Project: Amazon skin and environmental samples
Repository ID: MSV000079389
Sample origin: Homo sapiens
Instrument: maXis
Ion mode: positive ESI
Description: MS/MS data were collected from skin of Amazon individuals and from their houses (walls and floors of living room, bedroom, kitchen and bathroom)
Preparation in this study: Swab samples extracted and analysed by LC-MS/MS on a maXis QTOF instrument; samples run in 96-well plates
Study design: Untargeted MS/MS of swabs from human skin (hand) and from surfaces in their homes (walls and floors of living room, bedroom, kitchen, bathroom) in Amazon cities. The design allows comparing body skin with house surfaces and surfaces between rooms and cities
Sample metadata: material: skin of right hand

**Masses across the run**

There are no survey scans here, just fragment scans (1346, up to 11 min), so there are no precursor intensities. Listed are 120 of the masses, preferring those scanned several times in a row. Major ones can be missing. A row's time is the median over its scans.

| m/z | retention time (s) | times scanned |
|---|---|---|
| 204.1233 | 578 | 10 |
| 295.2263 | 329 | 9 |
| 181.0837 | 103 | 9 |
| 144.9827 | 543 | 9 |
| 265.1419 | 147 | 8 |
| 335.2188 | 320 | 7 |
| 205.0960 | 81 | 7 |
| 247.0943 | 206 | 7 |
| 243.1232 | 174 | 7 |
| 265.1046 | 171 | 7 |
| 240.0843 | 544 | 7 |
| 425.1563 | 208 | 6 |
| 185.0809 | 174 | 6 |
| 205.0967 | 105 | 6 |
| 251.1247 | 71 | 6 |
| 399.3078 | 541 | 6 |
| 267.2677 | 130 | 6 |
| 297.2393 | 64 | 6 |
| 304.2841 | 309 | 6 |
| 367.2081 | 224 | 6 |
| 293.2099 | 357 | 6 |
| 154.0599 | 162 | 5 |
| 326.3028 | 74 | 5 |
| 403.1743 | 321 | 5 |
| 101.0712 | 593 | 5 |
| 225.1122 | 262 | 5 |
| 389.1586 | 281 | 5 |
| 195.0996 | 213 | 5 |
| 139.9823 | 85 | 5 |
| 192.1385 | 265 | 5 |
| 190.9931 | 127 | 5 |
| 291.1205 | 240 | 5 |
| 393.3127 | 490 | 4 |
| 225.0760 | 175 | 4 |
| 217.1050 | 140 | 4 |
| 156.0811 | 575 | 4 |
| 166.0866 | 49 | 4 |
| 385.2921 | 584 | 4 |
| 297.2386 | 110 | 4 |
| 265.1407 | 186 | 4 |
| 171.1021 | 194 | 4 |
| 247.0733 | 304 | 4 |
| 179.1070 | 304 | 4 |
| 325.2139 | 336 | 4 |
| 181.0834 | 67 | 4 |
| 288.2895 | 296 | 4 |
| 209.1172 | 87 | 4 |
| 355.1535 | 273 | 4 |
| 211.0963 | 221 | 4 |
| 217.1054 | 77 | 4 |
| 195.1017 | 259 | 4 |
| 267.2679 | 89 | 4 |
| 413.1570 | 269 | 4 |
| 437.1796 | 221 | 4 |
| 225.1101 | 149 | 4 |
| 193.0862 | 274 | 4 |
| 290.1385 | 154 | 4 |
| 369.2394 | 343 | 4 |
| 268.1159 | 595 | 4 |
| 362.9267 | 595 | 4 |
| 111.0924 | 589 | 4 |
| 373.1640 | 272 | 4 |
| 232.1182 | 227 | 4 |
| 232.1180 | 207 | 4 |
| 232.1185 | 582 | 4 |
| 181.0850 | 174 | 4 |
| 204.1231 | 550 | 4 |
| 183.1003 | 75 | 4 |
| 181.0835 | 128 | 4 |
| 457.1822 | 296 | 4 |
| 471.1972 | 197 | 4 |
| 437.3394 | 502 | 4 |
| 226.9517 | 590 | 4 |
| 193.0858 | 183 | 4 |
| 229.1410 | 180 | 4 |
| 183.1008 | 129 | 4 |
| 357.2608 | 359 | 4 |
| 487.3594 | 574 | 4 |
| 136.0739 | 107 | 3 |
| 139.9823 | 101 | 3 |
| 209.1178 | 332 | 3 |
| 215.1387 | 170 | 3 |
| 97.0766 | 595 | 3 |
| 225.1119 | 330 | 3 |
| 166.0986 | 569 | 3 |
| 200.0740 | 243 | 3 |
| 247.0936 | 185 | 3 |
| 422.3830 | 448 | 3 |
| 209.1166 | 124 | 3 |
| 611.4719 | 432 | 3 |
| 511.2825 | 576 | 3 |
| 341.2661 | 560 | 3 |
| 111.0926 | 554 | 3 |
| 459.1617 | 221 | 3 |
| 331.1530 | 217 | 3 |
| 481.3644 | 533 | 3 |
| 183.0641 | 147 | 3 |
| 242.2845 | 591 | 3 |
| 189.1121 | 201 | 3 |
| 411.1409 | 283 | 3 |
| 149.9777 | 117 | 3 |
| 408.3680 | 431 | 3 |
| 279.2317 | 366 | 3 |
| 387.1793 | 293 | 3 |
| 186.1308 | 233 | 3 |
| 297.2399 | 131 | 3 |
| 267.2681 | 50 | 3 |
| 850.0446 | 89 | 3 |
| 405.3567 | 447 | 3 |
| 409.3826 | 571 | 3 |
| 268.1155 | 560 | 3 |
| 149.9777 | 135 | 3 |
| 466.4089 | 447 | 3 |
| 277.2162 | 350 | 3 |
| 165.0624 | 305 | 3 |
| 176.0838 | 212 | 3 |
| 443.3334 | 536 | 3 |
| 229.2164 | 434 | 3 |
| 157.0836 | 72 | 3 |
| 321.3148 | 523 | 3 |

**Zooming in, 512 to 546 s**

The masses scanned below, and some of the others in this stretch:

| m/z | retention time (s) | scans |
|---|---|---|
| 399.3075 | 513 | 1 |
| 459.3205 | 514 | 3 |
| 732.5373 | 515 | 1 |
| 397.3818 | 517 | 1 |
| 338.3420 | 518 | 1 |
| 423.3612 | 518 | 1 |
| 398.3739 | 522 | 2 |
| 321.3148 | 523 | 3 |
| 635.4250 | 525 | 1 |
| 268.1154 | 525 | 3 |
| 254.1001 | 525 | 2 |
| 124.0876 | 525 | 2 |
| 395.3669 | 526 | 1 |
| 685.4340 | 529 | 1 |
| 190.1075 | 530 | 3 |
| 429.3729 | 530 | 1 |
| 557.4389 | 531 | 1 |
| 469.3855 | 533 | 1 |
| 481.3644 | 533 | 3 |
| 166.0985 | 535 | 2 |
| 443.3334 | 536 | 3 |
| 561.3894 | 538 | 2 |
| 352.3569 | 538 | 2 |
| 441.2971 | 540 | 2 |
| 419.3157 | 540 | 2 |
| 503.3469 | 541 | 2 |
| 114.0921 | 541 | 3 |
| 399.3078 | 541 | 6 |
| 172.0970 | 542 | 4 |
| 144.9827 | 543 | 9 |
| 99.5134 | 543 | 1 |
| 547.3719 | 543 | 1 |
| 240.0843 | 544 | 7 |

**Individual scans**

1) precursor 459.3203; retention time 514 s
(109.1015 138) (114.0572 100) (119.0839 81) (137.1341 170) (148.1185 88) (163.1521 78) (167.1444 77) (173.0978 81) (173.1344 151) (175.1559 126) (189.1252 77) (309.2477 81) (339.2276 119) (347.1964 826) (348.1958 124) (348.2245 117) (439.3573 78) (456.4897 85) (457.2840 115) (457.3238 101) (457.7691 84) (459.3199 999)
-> Fragments with one fitting formula: 109.1015 C8H13+. No formula scored well. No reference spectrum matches.

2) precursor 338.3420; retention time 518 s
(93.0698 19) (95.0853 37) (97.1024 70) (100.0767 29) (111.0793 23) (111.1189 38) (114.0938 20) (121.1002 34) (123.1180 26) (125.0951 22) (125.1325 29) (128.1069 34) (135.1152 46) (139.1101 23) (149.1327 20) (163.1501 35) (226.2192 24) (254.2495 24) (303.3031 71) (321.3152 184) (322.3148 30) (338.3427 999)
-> Likely formula C22H43NO ([M+H]+, ion C22H44NO+). Likely class: Fatty Acyls.
Fragment ions:
- 93.0698 = C7H9+
- 95.0853 = C7H11+
- 100.0767 = C5H10NO+
- 121.1002 = C9H13+
- 125.0951 = C8H13O+
- 125.1325 = C9H17+
- 128.1069 = C7H14NO+
- 149.1327 = C11H17+
- 254.2495 = C16H32NO+ (C6H12 lost)
- 303.3031 = C22H39+ (H2O + NH3 lost)
- 321.3152 = C22H41O+ (NH3 lost)
- 338.3427 = C22H44NO+ precursor

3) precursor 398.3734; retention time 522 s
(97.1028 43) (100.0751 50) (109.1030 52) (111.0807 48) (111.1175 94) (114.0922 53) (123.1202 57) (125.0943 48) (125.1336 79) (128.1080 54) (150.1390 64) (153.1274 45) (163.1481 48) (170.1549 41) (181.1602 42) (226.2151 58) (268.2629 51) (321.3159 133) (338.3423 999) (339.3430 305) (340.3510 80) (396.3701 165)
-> Fragments with one fitting formula: 128.1080 C7H14NO+, 125.1336 C9H17+, 114.0922 C6H12NO+, 111.1175 C8H15+. No formula scored well. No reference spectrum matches.

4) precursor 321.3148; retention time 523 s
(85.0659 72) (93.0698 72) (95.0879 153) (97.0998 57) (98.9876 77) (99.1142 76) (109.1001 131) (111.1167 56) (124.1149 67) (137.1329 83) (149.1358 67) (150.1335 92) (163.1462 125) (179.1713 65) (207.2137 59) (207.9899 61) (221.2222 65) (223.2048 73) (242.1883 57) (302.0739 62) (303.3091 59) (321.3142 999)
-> Elutes with scan 2, and together they fit one molecule, C22H43NO, as [M+H]+ there and [M+H-NH3]+ here. The ion is then C22H41O+.

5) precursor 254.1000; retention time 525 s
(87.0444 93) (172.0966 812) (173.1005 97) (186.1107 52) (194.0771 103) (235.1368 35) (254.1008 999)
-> Tentatively 2-[acetyl(2-acetyloxyethyl)amino]ethyl acetate, CC(=O)OCCN(CCOC(C)=O)C(C)=O (C10H17NO5, [M+Na]+). Likely class: Carboxylic acids and derivatives. This scan alone may not settle the call.
Fragment ions:
- 87.0444 = C4H7O2+
- 172.0966 = C8H14NO3+ (C2H3NaO2 lost)
- 254.1008 = C10H17NNaO5+ precursor
Ranked candidates for C10H17NO5 [M+Na]+:
- 2-[acetyl(2-acetyloxyethyl)amino]ethyl acetate, CC(=O)OCCN(CCOC(C)=O)C(C)=O 54%
- none of these 46%

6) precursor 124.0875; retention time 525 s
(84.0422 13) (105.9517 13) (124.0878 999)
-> Tentative composition C6H10N3+. This scan alone may not settle the call.

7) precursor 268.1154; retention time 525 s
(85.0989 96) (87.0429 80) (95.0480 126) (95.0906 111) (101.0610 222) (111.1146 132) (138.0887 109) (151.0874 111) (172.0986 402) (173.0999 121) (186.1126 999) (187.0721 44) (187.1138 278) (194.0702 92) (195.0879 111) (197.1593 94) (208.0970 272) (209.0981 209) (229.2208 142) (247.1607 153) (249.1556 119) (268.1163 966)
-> Tentative composition C11H19NNaO5+. This scan alone may not settle the call.

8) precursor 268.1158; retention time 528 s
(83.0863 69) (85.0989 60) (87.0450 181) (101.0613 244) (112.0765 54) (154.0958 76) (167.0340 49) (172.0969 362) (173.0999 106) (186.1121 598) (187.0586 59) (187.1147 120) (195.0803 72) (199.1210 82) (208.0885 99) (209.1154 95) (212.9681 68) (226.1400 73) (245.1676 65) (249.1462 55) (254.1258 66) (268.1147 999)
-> Tentative composition C11H19NNaO5+. Likely class: Carboxylic acids and derivatives.
Fragment ions:
- 83.0863 = C6H11+
- 87.0450 = C4H7O2+
- 112.0765 = C6H10NO+
- 167.0340 = C8H7O4+
- 172.0969 = C8H14NO3+ (C3H5NaO2 lost)
- 186.1121 = C9H16NO3+ (C2H3NaO2 lost)
- 187.0586 = C6H12NaO5+ (C5H7N lost)
- 209.1154 = C10H18NaO3+ (CHNO2 lost)
- 268.1147 = C11H19NNaO5+ precursor
Ranked candidates for C11H19NO5 [M+Na]+:
- CC(=O)OCCCN(CCOC(C)=O)C(C)=O (in silico) 11%
- none of these 89%

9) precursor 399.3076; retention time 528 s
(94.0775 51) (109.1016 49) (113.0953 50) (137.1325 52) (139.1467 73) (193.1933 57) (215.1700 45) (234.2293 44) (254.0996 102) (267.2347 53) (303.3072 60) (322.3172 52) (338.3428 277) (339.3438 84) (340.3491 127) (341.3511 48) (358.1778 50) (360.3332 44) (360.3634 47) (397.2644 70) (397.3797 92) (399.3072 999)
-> Fragments with one fitting formula: 137.1325 C10H17+, 109.1016 C8H13+. No formula scored well. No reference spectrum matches.

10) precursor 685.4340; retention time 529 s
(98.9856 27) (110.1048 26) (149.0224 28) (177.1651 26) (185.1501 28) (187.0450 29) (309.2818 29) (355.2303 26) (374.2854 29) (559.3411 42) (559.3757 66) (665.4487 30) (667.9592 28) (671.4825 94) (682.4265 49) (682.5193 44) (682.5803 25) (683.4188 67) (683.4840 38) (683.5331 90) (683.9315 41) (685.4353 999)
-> Tentative composition C42H63NaO4P+. This ion alone may not settle the call.

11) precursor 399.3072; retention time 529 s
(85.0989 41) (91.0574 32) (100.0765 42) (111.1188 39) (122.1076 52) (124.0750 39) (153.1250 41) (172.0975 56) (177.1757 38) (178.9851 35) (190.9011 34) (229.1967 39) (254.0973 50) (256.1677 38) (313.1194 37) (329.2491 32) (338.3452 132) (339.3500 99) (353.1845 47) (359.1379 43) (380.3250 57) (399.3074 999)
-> Fragments with one fitting formula: 172.0975 C8H14NO3+, 100.0765 C5H10NO+. No formula scored well. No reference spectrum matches.

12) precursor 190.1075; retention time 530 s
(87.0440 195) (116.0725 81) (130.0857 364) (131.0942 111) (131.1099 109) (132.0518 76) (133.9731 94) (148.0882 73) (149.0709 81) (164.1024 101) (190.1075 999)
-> Composition C8H16NO4+; not identified further.
Fragment ions:
- 87.0440 = C4H7O2+
- 130.0857 = C6H12NO2+ (C2H4O2 lost)
- 190.1075 = C8H16NO4+ precursor

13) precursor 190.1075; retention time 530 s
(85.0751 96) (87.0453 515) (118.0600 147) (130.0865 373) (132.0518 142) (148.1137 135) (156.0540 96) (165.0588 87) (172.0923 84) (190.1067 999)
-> Composition C8H16NO4+; not identified further.

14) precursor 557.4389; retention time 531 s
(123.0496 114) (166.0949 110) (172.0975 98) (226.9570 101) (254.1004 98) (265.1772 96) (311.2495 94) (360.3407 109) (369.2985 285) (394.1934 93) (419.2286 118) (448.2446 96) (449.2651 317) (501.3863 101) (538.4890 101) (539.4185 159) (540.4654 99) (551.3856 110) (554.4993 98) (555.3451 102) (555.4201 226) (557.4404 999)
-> Tentative composition C30H62NaO7+. This ion alone may not settle the call.

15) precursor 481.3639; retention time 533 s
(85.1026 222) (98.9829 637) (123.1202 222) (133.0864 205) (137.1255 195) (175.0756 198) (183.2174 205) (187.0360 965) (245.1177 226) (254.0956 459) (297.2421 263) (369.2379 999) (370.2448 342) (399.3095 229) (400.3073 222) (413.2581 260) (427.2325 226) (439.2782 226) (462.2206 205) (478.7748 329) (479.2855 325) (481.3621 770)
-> Fragments with one fitting formula: 133.0864 C6H13O3+. No formula scored well. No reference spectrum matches.

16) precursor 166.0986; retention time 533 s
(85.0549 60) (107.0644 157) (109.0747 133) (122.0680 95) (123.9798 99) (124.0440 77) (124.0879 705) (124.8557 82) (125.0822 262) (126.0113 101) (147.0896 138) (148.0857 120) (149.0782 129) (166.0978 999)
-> Tentative composition C8H12N3O+. This scan alone may not settle the call.

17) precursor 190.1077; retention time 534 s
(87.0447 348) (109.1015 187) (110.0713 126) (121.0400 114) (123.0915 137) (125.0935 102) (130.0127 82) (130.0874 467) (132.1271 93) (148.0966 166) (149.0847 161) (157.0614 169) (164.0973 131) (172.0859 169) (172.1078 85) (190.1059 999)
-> Composition C8H16NO4+; not identified further.

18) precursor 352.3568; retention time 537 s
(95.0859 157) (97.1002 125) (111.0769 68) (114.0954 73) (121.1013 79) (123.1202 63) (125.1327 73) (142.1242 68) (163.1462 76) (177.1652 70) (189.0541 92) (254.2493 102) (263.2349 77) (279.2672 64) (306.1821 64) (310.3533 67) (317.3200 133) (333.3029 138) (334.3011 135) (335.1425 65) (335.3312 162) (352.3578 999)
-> Tentative composition C23H46NO+. This scan alone may not settle the call.

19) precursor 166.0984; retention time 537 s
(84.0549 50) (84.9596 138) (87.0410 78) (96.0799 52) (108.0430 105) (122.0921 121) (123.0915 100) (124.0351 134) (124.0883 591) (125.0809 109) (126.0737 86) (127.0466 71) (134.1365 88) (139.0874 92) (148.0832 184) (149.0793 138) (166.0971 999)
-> Composition C8H12N3O+; not identified further. This scan alone may not settle the call.

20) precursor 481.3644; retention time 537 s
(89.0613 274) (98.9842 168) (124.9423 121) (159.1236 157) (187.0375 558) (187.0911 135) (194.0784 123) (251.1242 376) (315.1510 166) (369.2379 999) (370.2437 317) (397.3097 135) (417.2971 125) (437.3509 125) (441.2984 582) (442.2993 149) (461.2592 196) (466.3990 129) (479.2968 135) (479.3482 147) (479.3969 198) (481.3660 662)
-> Fragments with one fitting formula: 159.1236 C6H15N4O+. No formula scored well. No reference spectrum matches.

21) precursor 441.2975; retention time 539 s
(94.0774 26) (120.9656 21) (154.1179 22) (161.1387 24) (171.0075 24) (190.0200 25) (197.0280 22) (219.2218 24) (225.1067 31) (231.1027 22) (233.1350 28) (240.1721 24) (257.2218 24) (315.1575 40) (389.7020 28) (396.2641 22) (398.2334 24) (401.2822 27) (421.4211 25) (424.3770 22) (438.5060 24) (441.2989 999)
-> [M+Na]+ of C26H42O4; a weak lead is Diisononyl phthalate, CC(C)CCCCCCOC(=O)c1ccccc1C(=O)OCCCCCCC(C)C or something close to it.

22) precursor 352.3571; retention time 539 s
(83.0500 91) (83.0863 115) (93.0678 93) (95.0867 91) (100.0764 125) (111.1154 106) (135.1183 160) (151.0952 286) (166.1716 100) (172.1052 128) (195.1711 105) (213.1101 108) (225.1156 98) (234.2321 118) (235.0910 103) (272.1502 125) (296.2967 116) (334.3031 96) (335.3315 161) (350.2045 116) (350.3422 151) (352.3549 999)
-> Composition C23H46NO+; not identified further. This scan alone may not settle the call.

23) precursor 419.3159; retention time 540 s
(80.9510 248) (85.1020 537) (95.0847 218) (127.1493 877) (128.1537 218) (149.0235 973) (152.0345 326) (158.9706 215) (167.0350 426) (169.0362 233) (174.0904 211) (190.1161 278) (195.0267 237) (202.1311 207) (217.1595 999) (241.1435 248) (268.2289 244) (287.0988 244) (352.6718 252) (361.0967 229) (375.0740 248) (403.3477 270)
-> Comes out with scan 21, and together they fit one molecule, C26H42O4, as [M+Na]+ there and [M+H]+ here. That would make the ion C26H43O4+.

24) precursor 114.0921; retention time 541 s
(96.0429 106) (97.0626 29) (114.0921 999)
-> Composition C6H12NO+; not identified further.

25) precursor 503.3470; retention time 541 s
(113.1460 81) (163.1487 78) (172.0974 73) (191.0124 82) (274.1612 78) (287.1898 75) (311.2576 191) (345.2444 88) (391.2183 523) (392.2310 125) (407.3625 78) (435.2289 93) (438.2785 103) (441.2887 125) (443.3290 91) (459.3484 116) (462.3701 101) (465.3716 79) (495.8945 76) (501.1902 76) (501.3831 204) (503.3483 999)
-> Fragments with one fitting formula: 172.0974 C8H14NO3+, 163.1487 C12H19+. No formula scored well. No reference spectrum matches.

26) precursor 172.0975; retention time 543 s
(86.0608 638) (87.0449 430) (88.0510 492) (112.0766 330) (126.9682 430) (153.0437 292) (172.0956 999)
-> Likely formula C8H13NO3 ([M+H]+, ion C8H14NO3+). This scan alone may not settle the call.
Fragment ions:
- 86.0608 = C4H8NO+ (C4H6O2 lost)
- 87.0449 = C4H7O2+ (C4H7NO lost)
- 112.0766 = C6H10NO+ (C2H4O2 lost)
- 172.0956 = C8H14NO3+ precursor

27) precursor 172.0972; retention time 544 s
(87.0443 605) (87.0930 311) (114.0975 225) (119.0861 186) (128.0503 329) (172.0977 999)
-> Composition C8H14NO3+; not identified further.

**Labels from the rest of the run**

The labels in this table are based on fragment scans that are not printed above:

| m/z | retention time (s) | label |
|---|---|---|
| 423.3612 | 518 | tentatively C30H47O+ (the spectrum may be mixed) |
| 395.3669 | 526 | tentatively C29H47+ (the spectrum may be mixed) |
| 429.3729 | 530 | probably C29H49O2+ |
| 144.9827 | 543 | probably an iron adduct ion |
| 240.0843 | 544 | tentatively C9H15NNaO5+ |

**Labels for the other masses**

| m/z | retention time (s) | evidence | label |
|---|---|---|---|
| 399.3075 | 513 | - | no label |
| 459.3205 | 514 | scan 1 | no label |
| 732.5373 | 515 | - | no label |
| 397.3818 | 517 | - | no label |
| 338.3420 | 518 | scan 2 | probably C22H43NO [M+H]+ |
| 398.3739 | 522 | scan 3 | no label |
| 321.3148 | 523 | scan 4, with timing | probably [M+H-NH3]+ of the molecule that gives 338.3420 (C22H43NO) |
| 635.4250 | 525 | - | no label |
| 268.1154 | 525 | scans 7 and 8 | tentatively C11H19NNaO5+ |
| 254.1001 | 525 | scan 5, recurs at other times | tentatively 2-[acetyl(2-acetyloxyethyl)amino]ethyl acetate, C10H17NO5 [M+Na]+, usually a lab contaminant (perhaps background, or a peak's tail) |
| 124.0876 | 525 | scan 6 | tentatively C6H10N3+ |
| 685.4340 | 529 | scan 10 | tentatively C42H63NaO4P+ |
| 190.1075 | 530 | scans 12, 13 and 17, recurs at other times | C8H16NO4+ (perhaps background, or a peak's tail) |
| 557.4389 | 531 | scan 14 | tentatively C30H62NaO7+ |
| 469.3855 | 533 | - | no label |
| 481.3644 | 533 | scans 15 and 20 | no label |
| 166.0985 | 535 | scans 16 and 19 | tentatively C8H12N3O+ |
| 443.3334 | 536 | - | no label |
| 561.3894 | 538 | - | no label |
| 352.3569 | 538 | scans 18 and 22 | tentatively C23H46NO+ |
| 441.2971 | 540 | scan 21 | tentatively Diisononyl phthalate or an isomer, C26H42O4 [M+Na]+, usually a lab contaminant |
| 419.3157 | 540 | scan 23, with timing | probably [M+H]+ of the molecule that gives 441.2971 (tentatively Diisononyl phthalate or an isomer), usually a lab contaminant |
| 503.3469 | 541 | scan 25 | no label |
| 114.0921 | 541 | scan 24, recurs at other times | probably C6H12NO+ (perhaps background, or a peak's tail) |
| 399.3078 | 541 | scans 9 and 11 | no label |
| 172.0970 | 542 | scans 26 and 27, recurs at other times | probably C8H13NO3 [M+H]+ (perhaps background, or a peak's tail) |
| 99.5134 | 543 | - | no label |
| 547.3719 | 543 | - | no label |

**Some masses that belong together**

- At 518 s, 2 masses probably come from one molecule, C22H43NO: 338.3420 [M+H]+ and 321.3148 [M+H-NH3]+.
- At 540 s, 2 masses probably come from one molecule, tentatively Diisononyl phthalate or an isomer (C26H42O4), usually a lab contaminant: 441.2971 [M+Na]+ and 419.3157 [M+H]+.